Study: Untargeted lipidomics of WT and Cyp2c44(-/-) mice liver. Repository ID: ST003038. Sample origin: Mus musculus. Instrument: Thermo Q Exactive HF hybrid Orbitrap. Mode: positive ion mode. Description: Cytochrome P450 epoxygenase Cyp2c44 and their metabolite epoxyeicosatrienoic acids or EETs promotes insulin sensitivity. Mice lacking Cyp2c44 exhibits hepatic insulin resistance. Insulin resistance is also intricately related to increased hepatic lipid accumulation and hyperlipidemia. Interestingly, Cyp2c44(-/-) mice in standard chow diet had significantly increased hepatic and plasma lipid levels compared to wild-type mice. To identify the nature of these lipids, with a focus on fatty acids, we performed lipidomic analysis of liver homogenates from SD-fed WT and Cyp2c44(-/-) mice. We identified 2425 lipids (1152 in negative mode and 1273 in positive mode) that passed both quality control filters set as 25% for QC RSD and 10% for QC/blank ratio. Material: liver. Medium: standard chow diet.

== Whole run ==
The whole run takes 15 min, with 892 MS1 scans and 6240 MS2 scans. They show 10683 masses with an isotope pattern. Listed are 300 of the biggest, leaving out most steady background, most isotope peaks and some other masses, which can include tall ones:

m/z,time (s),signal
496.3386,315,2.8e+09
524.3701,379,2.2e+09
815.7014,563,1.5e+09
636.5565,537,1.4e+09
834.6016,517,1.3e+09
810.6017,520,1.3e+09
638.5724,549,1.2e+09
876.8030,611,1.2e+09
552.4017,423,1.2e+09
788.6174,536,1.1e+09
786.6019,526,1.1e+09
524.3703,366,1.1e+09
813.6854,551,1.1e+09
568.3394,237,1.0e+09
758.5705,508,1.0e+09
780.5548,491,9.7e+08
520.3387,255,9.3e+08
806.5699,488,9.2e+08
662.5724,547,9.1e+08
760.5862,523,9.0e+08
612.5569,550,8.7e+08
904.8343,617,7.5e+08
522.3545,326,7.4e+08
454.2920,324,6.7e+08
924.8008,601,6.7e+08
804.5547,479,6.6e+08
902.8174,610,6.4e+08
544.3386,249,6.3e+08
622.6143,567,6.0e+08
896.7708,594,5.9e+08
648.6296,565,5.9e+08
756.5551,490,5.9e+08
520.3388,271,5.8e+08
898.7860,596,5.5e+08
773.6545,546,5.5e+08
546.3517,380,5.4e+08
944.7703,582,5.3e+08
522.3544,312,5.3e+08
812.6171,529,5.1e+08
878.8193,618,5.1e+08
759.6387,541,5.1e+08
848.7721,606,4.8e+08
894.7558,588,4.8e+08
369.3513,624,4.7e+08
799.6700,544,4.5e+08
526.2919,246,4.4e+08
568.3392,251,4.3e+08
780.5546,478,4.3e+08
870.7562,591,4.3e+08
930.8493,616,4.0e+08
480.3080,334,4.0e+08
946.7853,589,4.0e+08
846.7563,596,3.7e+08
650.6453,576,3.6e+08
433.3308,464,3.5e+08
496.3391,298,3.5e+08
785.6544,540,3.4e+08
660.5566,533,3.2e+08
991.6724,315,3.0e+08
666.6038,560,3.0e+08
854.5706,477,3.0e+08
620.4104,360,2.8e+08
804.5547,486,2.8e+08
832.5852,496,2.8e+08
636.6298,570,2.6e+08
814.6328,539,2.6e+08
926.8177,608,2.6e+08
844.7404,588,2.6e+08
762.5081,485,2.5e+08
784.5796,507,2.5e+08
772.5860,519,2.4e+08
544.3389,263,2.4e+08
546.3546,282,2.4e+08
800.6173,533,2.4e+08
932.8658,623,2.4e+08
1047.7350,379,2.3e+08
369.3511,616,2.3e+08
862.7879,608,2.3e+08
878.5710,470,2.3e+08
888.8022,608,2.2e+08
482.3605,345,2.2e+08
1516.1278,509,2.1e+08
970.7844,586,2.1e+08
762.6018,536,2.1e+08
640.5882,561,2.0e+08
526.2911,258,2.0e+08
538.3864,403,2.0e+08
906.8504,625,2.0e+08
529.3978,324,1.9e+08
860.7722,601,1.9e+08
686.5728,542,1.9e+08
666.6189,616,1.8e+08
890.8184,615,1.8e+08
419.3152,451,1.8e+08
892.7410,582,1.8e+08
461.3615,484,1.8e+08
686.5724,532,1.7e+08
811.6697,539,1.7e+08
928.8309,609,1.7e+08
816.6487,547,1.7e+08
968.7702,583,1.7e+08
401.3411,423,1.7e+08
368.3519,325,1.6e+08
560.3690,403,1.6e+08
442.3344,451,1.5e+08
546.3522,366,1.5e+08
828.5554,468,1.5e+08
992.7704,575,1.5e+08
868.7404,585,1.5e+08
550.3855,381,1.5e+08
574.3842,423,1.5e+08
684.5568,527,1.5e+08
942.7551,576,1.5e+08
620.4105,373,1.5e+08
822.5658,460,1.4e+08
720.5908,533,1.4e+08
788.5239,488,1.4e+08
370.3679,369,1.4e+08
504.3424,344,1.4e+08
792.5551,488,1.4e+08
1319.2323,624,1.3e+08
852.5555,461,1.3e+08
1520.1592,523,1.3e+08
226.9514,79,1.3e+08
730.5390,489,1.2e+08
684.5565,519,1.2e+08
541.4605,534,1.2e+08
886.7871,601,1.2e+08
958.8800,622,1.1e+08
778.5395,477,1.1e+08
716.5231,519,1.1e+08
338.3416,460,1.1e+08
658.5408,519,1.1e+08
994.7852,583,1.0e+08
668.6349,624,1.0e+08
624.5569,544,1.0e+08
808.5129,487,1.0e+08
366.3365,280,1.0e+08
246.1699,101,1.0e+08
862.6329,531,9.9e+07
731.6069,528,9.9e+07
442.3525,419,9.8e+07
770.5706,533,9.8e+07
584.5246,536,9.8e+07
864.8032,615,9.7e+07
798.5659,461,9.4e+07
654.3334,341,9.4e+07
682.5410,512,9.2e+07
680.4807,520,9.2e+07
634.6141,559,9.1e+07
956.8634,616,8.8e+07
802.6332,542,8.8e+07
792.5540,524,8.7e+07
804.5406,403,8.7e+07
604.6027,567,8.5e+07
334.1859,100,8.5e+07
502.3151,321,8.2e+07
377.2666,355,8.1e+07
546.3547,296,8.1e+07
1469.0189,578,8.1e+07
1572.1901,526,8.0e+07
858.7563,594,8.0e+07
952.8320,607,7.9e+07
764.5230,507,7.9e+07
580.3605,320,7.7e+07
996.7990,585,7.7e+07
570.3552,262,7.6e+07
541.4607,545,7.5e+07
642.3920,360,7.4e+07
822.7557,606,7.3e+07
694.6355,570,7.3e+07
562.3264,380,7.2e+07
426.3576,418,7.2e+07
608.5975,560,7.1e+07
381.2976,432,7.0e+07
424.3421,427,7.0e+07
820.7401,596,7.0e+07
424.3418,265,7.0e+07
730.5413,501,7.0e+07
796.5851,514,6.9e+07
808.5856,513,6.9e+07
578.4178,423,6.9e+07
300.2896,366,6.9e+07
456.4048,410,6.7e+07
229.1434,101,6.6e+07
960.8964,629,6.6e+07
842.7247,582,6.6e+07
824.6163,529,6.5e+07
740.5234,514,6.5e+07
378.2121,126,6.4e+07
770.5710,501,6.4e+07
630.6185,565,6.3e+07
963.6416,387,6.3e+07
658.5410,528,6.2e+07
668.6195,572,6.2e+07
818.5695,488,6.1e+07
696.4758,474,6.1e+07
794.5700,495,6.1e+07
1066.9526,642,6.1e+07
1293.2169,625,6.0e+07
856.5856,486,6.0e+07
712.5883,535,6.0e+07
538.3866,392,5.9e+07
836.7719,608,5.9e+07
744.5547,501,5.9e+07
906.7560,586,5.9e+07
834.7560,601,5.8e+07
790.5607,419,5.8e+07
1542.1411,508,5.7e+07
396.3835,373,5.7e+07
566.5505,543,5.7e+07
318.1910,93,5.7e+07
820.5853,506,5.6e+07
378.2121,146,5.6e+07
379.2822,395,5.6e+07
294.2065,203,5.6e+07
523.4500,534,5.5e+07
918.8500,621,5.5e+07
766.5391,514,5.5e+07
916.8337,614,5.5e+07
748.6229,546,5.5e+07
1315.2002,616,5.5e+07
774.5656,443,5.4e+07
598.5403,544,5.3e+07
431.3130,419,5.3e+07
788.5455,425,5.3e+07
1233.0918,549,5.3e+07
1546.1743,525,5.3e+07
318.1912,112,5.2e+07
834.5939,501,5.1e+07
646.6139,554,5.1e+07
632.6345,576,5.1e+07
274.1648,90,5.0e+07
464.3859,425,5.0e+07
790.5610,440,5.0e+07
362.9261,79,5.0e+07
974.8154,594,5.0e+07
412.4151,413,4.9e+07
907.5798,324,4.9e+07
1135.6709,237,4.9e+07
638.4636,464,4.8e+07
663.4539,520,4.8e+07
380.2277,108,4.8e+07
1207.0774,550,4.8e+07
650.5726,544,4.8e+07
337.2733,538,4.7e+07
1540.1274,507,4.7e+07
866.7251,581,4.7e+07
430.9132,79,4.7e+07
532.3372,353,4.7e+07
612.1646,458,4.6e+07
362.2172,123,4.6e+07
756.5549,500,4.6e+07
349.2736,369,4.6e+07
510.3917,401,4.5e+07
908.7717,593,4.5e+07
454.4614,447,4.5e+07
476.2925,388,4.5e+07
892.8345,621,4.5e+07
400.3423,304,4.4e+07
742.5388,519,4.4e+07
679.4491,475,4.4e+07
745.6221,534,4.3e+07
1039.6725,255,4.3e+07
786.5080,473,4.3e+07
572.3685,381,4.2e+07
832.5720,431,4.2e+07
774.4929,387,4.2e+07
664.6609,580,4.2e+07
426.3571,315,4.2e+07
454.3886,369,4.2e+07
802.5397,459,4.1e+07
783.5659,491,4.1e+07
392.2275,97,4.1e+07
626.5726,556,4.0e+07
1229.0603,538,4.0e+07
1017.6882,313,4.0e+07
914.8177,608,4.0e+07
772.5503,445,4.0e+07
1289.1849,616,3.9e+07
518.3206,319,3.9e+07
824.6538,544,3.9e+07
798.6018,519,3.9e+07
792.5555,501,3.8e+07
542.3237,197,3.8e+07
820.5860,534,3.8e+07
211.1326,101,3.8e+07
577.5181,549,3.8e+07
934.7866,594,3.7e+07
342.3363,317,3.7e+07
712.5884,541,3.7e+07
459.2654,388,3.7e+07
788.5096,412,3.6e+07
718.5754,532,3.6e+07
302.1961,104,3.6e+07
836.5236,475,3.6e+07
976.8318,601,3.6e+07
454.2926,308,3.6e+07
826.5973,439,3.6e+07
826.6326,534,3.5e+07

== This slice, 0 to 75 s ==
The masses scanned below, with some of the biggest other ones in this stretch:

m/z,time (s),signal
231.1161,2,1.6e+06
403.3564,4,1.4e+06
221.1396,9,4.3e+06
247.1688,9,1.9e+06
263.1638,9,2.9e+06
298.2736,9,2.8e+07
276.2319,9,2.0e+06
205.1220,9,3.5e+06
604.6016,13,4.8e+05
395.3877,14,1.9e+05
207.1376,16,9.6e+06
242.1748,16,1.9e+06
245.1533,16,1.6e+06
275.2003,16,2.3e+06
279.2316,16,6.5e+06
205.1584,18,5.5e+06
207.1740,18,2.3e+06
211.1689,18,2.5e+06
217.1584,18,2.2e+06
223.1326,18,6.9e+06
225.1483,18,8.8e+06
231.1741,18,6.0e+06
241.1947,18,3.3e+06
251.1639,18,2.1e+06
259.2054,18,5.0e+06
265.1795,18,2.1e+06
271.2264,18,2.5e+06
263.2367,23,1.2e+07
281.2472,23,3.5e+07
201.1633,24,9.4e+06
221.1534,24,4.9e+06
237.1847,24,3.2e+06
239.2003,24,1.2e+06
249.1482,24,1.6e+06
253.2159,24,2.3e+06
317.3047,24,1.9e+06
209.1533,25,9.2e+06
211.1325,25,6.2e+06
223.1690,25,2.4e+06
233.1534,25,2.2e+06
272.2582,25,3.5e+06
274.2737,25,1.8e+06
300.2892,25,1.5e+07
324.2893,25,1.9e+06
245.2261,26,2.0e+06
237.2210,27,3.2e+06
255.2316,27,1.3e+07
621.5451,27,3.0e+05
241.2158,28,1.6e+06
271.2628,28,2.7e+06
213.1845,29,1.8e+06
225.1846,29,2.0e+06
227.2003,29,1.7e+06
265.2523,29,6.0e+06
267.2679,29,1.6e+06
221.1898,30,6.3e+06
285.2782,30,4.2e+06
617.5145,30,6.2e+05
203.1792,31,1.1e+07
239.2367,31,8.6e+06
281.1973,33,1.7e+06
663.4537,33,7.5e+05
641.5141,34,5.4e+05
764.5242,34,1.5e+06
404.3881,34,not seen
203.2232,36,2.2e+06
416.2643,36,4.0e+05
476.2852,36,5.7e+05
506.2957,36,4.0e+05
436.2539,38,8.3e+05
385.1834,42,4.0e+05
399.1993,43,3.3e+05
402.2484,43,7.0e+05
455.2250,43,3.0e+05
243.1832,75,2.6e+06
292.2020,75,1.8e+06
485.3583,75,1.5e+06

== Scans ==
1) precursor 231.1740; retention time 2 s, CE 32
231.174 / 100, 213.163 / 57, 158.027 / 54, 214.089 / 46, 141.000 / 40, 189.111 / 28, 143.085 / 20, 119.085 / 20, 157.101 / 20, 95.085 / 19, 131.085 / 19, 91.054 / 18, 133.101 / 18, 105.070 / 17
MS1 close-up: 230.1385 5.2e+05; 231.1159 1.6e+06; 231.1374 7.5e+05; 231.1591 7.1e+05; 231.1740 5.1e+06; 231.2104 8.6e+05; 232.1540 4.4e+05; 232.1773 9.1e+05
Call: Composition C16H23O+; not identified further. (p = 0.93).
Annotated peaks: 91.054: C7H7+; 95.085: C7H11+; 105.070: C8H9+; 119.085: C9H11+; 131.085: C10H11+; 133.101: C10H13+ loss of C6H10O; 143.085: C11H11+ loss of C5H12O; 157.101: C12H13+ loss of C4H10O; 213.163: C16H21+ loss of H2O; 231.174: C16H23O+ (precursor)

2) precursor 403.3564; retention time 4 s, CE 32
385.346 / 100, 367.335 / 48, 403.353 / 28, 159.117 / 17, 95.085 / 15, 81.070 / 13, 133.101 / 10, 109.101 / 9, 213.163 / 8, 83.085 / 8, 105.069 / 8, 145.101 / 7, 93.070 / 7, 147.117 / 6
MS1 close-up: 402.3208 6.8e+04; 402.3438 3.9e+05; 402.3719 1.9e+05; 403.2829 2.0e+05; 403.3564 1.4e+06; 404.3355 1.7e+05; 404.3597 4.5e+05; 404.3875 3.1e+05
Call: Best ion formula, uncertain: C27H47O2+. (p = 0.76).
Structure candidates for C27H46O2 [M+H]+, most likely first: 7alpha-Hydroxycholesterol, CC(C)CCCC(C)C1CCC2C3C(O)C=C4CC(O)CCC4(C)C3CCC12C: 0.27; CC(C)CCCC(C)C1CCC2(O)C3CC=C4CC(O)CCC4(C)C3CCC12C: 0.13; 5Alpha-Cholestan-3Beta-Ol-6-One, CC(C)CCCC(C)C1CCC2C3CC(=O)C4CC(O)CCC4(C)C3CCC12C: 0.08; CCCCCCCCC1CCC2C3CC(=O)C4CC(O)CCC4(C)C3CCC12C: 0.05; 5a-hydroxy-6-ketocholestane, CC(C)CCCC(C)C1CCC2C3CC(=O)C4(O)CCCCC4(C)C3CCC12C: 0.03; none of these: 0.44
Annotated peaks: 81.070: C6H9+; 83.085: C6H11+; 93.070: C7H9+; 95.085: C7H11+; 105.069: C8H9+; 109.101: C8H13+; 133.101: C10H13+; 145.101: C11H13+; 147.117: C11H15+; 159.117: C12H15+; 213.163: C16H21+; 367.335: C27H43+ loss of 2 H2O; 385.346: C27H45O+ loss of H2O; 403.353: C27H47O2+ (precursor)

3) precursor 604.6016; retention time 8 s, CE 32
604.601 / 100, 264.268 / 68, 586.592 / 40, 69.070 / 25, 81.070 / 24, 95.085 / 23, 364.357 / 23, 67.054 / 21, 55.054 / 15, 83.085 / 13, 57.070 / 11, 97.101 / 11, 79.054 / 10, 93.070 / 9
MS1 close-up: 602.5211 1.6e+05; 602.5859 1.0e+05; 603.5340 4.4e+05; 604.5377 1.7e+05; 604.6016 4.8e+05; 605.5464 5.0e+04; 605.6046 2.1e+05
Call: Cer 18:1;O2/22:0, C40H79NO3, [M+H-H2O]+; ceramide by its class-specific fragments.
Annotated peaks: 55.054: C4H7+; 57.070: C4H9+; 67.054: C5H7+; 69.070: C5H9+; 79.054: C6H7+; 81.070: C6H9+; 83.085: C6H11+; 93.070: C7H9+; 95.085: C7H11+; 97.101: C7H13+; 264.268: C18H34N+; 364.357: C24H46NO+; 586.592: C40H76NO+ loss of H2O; 604.601: C40H78NO2+ (precursor)

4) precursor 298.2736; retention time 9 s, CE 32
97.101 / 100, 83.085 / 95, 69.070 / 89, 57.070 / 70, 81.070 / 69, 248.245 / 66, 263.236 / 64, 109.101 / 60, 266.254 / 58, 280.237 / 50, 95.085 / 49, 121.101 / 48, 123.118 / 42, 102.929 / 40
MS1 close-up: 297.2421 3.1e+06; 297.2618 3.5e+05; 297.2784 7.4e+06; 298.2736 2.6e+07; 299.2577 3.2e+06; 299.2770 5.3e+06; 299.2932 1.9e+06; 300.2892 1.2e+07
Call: Composition C18H36NO2+; not identified further. (p = 0.98).
Annotated peaks: 57.070: C4H9+; 69.070: C5H9+; 81.070: C6H9+; 83.085: C6H11+; 95.085: C7H11+; 97.101: C7H13+; 109.101: C8H13+; 263.236: C18H31O+ loss of H2O + NH3

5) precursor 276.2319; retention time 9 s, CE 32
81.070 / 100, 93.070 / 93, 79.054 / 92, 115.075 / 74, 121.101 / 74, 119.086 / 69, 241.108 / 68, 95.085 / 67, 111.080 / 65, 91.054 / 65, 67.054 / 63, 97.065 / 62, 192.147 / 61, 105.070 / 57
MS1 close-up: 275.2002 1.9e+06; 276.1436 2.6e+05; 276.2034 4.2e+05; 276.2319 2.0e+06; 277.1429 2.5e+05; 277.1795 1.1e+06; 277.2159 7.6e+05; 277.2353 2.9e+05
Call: Composition C18H30NO+; not identified further. This ion alone may not settle the call. (p = 0.97).
Annotated peaks: 67.054: C5H7+; 79.054: C6H7+; 81.070: C6H9+; 91.054: C7H7+; 93.070: C7H9+; 95.085: C7H11+; 97.065: C6H9O+; 105.070: C8H9+; 111.080: C7H11O+; 119.086: C9H11+

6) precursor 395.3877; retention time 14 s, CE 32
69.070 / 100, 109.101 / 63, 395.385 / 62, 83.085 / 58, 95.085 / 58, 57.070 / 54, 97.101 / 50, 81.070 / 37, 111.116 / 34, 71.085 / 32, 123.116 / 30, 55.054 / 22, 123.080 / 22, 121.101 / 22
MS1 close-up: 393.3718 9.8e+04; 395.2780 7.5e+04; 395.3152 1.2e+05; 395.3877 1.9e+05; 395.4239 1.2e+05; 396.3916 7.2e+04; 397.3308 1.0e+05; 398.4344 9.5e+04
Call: Composition C26H51O2+; not identified further. (p = 0.98).
Annotated peaks: 55.054: C4H7+; 57.070: C4H9+; 69.070: C5H9+; 71.085: C5H11+; 81.070: C6H9+; 83.085: C6H11+; 95.085: C7H11+; 97.101: C7H13+; 109.101: C8H13+; 111.116: C8H15+; 395.385: C26H51O2+ (precursor)

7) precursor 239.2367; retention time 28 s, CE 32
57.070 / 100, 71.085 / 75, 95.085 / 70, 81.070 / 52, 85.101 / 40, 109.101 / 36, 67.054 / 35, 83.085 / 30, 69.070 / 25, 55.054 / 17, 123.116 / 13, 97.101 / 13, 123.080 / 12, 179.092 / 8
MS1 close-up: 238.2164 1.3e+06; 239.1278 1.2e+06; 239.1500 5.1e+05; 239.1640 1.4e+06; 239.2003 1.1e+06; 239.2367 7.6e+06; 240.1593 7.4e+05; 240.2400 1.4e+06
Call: Composition C16H31O+; not identified further. (p = 1.00). Class: Fatty Acyls.
Annotated peaks: 55.054: C4H7+; 57.070: C4H9+; 67.054: C5H7+; 69.070: C5H9+; 71.085: C5H11+; 81.070: C6H9+; 83.085: C6H11+; 85.101: C6H13+; 95.085: C7H11+; 97.101: C7H13+; 109.101: C8H13+

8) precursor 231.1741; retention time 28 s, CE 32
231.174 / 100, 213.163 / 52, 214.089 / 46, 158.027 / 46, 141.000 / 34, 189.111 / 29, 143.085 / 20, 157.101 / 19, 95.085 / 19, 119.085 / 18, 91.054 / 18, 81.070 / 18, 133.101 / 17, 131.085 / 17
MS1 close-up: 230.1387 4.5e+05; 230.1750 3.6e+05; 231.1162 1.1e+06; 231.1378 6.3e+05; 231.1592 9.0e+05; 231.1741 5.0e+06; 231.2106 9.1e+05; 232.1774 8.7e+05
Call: Composition C16H23O+; not identified further. (p = 0.93).
Annotated peaks: 81.070: C6H9+; 91.054: C7H7+; 95.085: C7H11+; 119.085: C9H11+; 131.085: C10H11+; 133.101: C10H13+ loss of C6H10O; 143.085: C11H11+ loss of C5H12O; 157.101: C12H13+ loss of C4H10O; 213.163: C16H21+ loss of H2O; 231.174: C16H23O+ (precursor)

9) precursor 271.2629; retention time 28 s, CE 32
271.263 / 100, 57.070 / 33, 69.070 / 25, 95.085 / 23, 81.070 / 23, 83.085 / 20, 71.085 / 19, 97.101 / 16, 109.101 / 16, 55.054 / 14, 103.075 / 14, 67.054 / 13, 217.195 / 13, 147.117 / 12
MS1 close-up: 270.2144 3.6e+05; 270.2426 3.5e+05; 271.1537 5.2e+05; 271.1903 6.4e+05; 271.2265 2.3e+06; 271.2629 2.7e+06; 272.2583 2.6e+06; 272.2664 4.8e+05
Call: Likely formula C17H34O2 ([M+H]+, ion C17H35O2+). (p = 0.96). Class: Fatty Acyls.
Annotated peaks: 55.054: C4H7+; 57.070: C4H9+; 67.054: C5H7+; 69.070: C5H9+; 71.085: C5H11+; 81.070: C6H9+; 83.085: C6H11+; 95.085: C7H11+; 97.101: C7H13+; 103.075: C5H11O2+; 109.101: C8H13+; 271.263: C17H35O2+ (precursor)

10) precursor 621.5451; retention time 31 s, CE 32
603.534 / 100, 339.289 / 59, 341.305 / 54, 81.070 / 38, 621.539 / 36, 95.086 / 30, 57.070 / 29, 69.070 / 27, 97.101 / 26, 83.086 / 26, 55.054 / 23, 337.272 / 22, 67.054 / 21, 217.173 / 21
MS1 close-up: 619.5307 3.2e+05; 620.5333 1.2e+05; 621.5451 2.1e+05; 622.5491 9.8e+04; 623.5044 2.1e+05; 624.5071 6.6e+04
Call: Likely formula C39H72O5 ([M+H]+, ion C39H73O5+). (p = 0.95).
Annotated peaks: 55.054: C4H7+; 57.070: C4H9+; 67.054: C5H7+; 69.070: C5H9+; 81.070: C6H9+; 83.086: C6H11+; 95.086: C7H11+; 97.101: C7H13+; 337.272: C21H37O3+; 339.289: C21H39O3+; 341.305: C21H41O3+; 603.534: C39H71O4+ loss of H2O; 621.539: C39H73O5+ (precursor)

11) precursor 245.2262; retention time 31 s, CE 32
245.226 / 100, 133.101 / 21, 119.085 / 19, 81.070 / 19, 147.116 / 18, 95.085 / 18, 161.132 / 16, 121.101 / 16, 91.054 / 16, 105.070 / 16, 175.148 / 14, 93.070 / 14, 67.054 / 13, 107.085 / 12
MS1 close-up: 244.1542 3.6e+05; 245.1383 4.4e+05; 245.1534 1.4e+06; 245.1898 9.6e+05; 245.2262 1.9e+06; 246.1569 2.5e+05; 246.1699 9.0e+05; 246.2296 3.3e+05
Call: Composition C18H29+; not identified further. (p = 1.00).
Annotated peaks: 67.054: C5H7+; 81.070: C6H9+; 91.054: C7H7+; 93.070: C7H9+; 95.085: C7H11+; 105.070: C8H9+; 107.085: C8H11+; 119.085: C9H11+; 133.101: C10H13+; 147.116: C11H15+ loss of C7H14; 161.132: C12H17+ loss of C6H12; 175.148: C13H19+ loss of C5H10; 245.226: C18H29+ (precursor)

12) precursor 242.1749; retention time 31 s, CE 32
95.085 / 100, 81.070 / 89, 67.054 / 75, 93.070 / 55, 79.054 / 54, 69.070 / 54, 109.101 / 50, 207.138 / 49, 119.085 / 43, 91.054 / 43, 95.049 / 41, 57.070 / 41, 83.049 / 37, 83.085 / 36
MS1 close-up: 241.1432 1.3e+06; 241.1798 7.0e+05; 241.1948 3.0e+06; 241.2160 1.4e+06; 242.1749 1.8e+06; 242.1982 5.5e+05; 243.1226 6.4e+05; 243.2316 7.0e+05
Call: Composition C13H24NO3+; not identified further. (p = 1.00).
Annotated peaks: 57.070: C4H9+; 67.054: C5H7+; 69.070: C5H9+; 79.054: C6H7+; 81.070: C6H9+; 83.049: C5H7O+; 83.085: C6H11+; 91.054: C7H7+; 93.070: C7H9+; 95.049: C6H7O+; 95.085: C7H11+; 109.101: C8H13+; 119.085: C9H11+; 207.138: C13H19O2+ loss of H2O + NH3

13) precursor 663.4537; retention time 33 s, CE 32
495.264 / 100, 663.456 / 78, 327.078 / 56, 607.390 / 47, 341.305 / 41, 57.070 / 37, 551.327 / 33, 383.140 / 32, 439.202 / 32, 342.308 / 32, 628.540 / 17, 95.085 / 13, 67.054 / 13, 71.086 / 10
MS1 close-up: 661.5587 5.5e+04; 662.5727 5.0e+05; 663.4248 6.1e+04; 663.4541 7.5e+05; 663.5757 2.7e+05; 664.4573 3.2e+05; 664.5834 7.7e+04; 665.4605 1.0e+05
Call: Tentatively CC(C)(C)c1cc(OP(=O)(Oc2ccc(C(C)(C)C)cc2C(C)(C)C)Oc2ccc(C(C)(C)C)cc2C(C)(C)C)cc(C(C)(C)C)c1 or a related isomer (C42H63O4P, [M+H]+). (p = 0.51).
Annotated peaks: 57.070: C4H9+; 67.054: C5H7+; 71.086: C5H11+; 95.085: C7H11+; 327.078: C18H16O4P+; 383.140: C22H24O4P+; 439.202: C26H32O4P+; 495.264: C30H40O4P+; 551.327: C34H48O4P+; 607.390: C38H56O4P+ loss of C4H8; 663.456: C42H64O4P+ (precursor)

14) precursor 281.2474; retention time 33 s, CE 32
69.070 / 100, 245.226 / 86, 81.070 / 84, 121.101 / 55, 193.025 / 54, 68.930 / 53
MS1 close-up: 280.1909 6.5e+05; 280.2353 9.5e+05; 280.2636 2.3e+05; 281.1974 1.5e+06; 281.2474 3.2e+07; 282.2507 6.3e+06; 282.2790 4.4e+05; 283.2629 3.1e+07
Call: Composition C18H33O2+; not identified further. (p = 0.99).
Annotated peaks: 69.070: C5H9+; 81.070: C6H9+; 245.226: C18H29+ loss of 2 H2O

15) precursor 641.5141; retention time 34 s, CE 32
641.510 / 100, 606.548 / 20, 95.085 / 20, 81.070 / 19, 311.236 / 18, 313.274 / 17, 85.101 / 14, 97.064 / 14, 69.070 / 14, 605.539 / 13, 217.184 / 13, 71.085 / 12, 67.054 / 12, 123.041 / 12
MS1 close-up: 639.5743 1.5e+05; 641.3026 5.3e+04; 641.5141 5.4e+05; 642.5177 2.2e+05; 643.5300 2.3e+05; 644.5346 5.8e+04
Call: Composition C41H69O5+; not identified further. A better scan would help confirm this. (p = 0.97).
Annotated peaks: 67.054: C5H7+; 69.070: C5H9+; 71.085: C5H11+; 81.070: C6H9+; 85.101: C6H13+; 95.085: C7H11+; 97.064: C6H9O+; 311.236: C22H31O+; 313.274: C19H37O3+; 641.510: C41H69O5+ (precursor)

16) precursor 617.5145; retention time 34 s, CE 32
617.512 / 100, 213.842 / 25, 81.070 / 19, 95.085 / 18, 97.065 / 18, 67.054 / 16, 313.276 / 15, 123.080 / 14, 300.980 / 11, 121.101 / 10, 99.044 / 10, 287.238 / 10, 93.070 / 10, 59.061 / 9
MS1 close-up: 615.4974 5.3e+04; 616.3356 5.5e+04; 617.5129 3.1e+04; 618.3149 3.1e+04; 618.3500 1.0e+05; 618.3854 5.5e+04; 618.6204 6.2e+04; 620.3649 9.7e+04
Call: Best ion formula, uncertain: C39H69O5+. (p = 0.55).
Annotated peaks: 67.054: C5H7+; 81.070: C6H9+; 93.070: C7H9+; 95.085: C7H11+; 97.065: C6H9O+; 99.044: C5H7O2+; 287.238: C20H31O+; 617.512: C39H69O5+ (precursor)

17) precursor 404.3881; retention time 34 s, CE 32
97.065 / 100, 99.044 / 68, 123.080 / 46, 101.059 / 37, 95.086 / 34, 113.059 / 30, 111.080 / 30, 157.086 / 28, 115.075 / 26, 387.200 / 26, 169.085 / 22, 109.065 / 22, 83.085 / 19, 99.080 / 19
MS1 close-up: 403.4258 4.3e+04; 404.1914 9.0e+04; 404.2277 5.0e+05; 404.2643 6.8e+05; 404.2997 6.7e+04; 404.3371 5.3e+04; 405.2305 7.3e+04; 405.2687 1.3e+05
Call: Fragments with one fitting formula: 95.086 C7H11+, 83.085 C6H11+. No confident formula. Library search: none.

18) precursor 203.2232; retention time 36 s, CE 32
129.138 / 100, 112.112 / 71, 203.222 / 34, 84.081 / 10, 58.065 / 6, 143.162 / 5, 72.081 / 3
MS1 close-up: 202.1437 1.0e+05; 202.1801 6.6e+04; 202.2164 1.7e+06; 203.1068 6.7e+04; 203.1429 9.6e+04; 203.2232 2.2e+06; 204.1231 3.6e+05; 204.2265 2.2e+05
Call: Likely formula C10H26N4 ([M+H]+, ion C10H27N4+). (p = 1.00).
Annotated peaks: 58.065: C3H8N+; 84.081: C5H10N+; 129.138: C7H17N2+ loss of C3H10N2; 203.222: C10H27N4+ (precursor)

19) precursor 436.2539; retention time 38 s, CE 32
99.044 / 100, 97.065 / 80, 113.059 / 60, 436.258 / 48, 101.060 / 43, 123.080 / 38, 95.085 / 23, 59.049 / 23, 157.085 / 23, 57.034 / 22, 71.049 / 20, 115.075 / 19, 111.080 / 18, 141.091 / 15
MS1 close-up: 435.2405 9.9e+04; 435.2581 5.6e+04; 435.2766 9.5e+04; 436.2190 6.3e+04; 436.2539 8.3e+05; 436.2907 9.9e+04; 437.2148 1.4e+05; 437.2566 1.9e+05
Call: Likely formula C20H34O9 ([M+NH4]+, ion C20H38NO9+). (p = 0.92).
Annotated peaks: 57.034: C3H5O+; 59.049: C3H7O+; 71.049: C4H7O+; 95.085: C7H11+; 97.065: C6H9O+; 99.044: C5H7O2+; 101.060: C5H9O2+; 111.080: C7H11O+; 113.059: C6H9O2+; 115.075: C6H11O2+; 141.091: C8H13O2+; 157.085: C8H13O3+; 436.258: C20H38NO9+ (precursor)

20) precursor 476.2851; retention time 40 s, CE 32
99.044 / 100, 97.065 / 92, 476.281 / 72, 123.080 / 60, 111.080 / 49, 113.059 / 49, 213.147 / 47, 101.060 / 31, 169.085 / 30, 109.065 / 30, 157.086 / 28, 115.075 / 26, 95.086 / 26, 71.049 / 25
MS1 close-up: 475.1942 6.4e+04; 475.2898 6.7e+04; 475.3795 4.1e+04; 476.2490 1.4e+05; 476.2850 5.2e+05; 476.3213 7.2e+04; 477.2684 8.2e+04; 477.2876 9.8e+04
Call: Candidate ion formulas, none certain: C23H42NO9+, score 0.58. Assuming C23H42NO9+: fragments: 213.147 C12H21O3+, 169.085 C9H13O3+, 157.086 C8H13O3+, 115.075 C6H11O2+, 113.059 C6H9O2+, 111.080 C7H11O+, 109.065 C7H9O+, 101.060 C5H9O2+, 99.044 C5H7O2+, 97.065 C6H9O+, 95.086 C7H11+, 71.049 C4H7O+. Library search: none.

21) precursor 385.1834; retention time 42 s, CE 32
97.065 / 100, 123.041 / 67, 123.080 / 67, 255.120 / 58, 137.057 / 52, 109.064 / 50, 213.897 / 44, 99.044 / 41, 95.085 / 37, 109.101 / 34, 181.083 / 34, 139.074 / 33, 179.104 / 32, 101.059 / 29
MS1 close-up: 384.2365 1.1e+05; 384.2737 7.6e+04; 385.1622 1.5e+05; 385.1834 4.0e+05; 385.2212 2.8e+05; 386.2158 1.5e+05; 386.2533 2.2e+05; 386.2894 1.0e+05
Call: Fragments with one fitting formula: 109.101 C8H13+, 95.085 C7H11+. No confident formula. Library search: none. The spectrum may be mixed.

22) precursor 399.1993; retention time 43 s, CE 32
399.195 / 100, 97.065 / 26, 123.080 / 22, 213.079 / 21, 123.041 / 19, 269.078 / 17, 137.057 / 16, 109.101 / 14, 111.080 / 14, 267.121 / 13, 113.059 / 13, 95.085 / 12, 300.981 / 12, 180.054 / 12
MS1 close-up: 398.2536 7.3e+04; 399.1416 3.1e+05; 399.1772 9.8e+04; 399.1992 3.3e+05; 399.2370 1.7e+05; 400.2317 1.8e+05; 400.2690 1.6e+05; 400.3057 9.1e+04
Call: Fragments with one fitting formula: 109.101 C8H13+, 95.085 C7H11+. No confident formula. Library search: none. The spectrum may be mixed.

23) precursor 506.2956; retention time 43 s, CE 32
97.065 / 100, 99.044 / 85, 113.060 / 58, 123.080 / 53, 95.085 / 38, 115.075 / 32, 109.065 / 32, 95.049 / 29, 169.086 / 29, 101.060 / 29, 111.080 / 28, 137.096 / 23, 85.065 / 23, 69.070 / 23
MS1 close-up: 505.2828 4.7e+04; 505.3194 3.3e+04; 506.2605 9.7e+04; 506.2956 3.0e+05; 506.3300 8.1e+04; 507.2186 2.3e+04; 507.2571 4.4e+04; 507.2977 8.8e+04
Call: Best ion formula, uncertain: C24H44NO10+. The call may need more than this one scan. (p = 0.62).
Annotated peaks: 69.070: C5H9+; 85.065: C5H9O+; 95.049: C6H7O+; 95.085: C7H11+; 97.065: C6H9O+; 99.044: C5H7O2+; 101.060: C5H9O2+; 109.065: C7H9O+; 111.080: C7H11O+; 113.060: C6H9O2+; 115.075: C6H11O2+; 137.096: C9H13O+; 169.086: C9H13O3+

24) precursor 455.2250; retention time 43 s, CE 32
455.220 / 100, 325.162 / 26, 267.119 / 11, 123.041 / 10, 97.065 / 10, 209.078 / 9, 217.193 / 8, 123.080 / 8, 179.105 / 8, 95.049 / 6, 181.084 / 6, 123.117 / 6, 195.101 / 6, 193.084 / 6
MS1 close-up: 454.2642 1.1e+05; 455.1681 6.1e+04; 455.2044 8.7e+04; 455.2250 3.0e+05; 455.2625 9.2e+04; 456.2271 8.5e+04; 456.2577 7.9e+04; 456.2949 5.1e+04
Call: Candidate ion formulas, none certain: C21H36NaO9+, score 0.12. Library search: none. The spectrum may be mixed.

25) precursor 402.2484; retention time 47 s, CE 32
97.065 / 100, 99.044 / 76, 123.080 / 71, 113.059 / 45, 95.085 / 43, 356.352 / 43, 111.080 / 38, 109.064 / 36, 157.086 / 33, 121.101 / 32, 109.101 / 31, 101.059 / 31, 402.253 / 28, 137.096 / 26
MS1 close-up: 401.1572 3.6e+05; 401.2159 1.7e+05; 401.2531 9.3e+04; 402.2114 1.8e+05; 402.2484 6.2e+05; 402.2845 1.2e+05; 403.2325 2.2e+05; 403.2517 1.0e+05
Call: Best ion formula, uncertain: C20H36NO7+. (p = 0.76).
Annotated peaks: 95.085: C7H11+; 97.065: C6H9O+; 99.044: C5H7O2+; 101.059: C5H9O2+; 109.064: C7H9O+; 109.101: C8H13+; 111.080: C7H11O+; 113.059: C6H9O2+; 137.096: C9H13O+; 157.086: C8H13O3+

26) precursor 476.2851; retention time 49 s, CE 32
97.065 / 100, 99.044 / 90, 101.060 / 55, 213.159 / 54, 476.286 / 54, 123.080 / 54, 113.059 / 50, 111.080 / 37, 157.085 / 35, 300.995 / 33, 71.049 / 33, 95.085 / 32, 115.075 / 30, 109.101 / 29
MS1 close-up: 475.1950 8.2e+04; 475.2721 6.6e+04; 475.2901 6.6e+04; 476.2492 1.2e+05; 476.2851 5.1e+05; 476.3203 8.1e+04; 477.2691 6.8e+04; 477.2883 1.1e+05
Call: Best ion formula, uncertain: C23H42NO9+. (p = 0.55).
Annotated peaks: 71.049: C4H7O+; 95.085: C7H11+; 97.065: C6H9O+; 99.044: C5H7O2+; 101.060: C5H9O2+; 109.101: C8H13+; 111.080: C7H11O+; 113.059: C6H9O2+; 115.075: C6H11O2+; 157.085: C8H13O3+; 476.286: C23H42NO9+ (precursor)

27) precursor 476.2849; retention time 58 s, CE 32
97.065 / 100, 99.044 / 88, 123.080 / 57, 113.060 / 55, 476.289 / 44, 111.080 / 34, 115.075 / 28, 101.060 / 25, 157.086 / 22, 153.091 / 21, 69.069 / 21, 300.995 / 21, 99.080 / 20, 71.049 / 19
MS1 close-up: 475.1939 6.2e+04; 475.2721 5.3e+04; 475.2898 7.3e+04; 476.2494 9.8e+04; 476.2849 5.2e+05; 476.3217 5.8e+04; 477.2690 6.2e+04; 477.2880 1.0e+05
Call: Best ion formula, uncertain: C23H42NO9+. (p = 0.55).
Annotated peaks: 69.069: C5H9+; 71.049: C4H7O+; 97.065: C6H9O+; 99.044: C5H7O2+; 99.080: C6H11O+; 101.060: C5H9O2+; 111.080: C7H11O+; 113.060: C6H9O2+; 115.075: C6H11O2+; 153.091: C9H13O2+; 157.086: C8H13O3+; 476.289: C23H42NO9+ (precursor)

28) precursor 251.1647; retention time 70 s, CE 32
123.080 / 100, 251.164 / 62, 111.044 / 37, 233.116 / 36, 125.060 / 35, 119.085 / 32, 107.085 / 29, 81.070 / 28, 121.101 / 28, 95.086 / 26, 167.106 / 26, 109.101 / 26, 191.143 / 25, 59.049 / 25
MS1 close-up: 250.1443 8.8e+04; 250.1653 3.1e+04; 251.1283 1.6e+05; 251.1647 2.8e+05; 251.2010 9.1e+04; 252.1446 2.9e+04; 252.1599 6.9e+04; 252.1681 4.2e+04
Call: Likely formula C15H22O3 ([M+H]+, ion C15H23O3+). (p = 0.80) The spectrum may be mixed.
Annotated peaks: 59.049: C3H7O+; 81.070: C6H9+; 95.086: C7H11+; 107.085: C8H11+; 109.101: C8H13+; 111.044: C6H7O2+; 119.085: C9H11+; 125.060: C7H9O2+; 167.106: C10H15O2+ loss of C5H8O; 191.143: C13H19O+ loss of C2H4O2; 251.164: C15H23O3+ (precursor)

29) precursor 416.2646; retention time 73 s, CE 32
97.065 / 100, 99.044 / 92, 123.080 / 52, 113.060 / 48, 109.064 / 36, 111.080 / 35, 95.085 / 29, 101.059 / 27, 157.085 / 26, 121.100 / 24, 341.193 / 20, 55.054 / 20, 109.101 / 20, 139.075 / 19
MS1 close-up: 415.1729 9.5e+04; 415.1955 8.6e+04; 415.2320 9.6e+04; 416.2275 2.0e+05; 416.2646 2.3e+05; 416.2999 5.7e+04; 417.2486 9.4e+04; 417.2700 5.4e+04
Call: Likely formula C21H34O7 ([M+NH4]+, ion C21H38NO7+). (p = 0.80) The spectrum may be mixed.
Annotated peaks: 55.054: C4H7+; 95.085: C7H11+; 97.065: C6H9O+; 99.044: C5H7O2+; 101.059: C5H9O2+; 109.064: C7H9O+; 109.101: C8H13+; 111.080: C7H11O+; 113.060: C6H9O2+; 139.075: C8H11O2+; 157.085: C8H13O3+

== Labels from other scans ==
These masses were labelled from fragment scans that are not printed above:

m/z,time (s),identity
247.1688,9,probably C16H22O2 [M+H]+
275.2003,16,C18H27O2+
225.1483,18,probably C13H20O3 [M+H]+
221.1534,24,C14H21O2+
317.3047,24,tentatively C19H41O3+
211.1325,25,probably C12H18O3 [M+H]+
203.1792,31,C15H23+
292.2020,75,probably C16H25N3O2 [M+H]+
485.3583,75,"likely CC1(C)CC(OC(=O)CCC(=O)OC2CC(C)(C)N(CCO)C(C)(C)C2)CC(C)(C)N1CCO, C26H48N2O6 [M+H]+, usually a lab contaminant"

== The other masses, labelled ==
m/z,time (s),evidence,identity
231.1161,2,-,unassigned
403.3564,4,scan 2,tentatively C27H47O2+
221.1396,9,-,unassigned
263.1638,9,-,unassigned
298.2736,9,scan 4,C18H36NO2+
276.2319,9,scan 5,probably C18H30NO+
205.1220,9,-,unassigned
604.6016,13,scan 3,"Cer 18:1;O2/22:0, C40H79NO3 [M+H-H2O]+"
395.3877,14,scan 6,C26H51O2+
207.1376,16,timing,probably [M+H-H2O]+ of the molecule that gives 225.1483 (C13H20O3)
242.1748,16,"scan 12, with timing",probably [M+NH4]+ of the molecule that gives 225.1483 (C13H20O3)
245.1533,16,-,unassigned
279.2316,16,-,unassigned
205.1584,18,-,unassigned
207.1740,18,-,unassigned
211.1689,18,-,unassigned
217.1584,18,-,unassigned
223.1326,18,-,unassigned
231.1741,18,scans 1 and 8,C16H23O+
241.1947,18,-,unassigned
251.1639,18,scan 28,probably C15H22O3 [M+H]+ (the spectrum may be mixed)
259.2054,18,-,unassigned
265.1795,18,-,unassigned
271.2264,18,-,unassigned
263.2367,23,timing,probably [M+H-H2O]+ of the molecule that gives 281.2472 (C18H32O2)
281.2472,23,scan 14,"C18H33O2+, which with 263.2367 and 245.2261 fits [M+H]+ of C18H32O2"
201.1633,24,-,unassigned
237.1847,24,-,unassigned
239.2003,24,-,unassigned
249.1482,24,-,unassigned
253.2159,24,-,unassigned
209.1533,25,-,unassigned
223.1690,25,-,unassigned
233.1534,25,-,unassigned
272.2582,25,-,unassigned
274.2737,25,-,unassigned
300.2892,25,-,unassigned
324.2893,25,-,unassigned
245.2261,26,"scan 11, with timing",probably [M+H-2H2O]+ of the molecule that gives 281.2472 (C18H32O2)
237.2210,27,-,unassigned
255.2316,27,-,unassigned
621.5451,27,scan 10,probably C39H72O5 [M+H]+
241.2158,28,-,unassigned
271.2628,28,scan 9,probably C17H34O2 [M+H]+
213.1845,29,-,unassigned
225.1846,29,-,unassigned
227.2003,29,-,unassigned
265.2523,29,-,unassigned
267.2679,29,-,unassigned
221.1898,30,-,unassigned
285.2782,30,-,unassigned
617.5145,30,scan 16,tentatively C39H69O5+
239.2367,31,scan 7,C16H31O+
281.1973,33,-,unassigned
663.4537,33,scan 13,"tentatively CC(C)(C)c1cc(OP(=O)(Oc2ccc(C(C)(C)C)cc2C(C)(C)C)Oc2ccc(C(C)(C)C)cc2C(C)(C)C)cc(C(C)(C)C)c1 or an isomer, C42H63O4P [M+H]+, usually a lab contaminant"
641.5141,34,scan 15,probably C41H69O5+
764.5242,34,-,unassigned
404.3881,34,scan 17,unassigned
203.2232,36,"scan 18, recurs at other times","probably C10H26N4 [M+H]+ (perhaps background, or a peak's tail)"
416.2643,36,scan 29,probably C21H34O7 [M+NH4]+ (the spectrum may be mixed)
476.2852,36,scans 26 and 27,tentatively C23H42NO9+
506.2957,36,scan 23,tentatively C24H44NO10+
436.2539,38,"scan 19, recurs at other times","probably C20H34O9 [M+NH4]+ (perhaps background, or a peak's tail)"
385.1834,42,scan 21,unassigned
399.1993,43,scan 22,unassigned
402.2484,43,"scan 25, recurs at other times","tentatively C20H36NO7+ (perhaps background, or a peak's tail)"
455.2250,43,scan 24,unassigned
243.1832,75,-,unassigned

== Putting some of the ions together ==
- At 18 s, 3 masses probably come from one molecule, C13H20O3: 225.1483 [M+H]+, 242.1748 [M+NH4]+ and 207.1376 [M+H-H2O]+.
- At 23 s, 3 masses probably come from one molecule, C18H32O2: 281.2472 [M+H]+, 263.2367 [M+H-H2O]+ and 245.2261 [M+H-2H2O]+.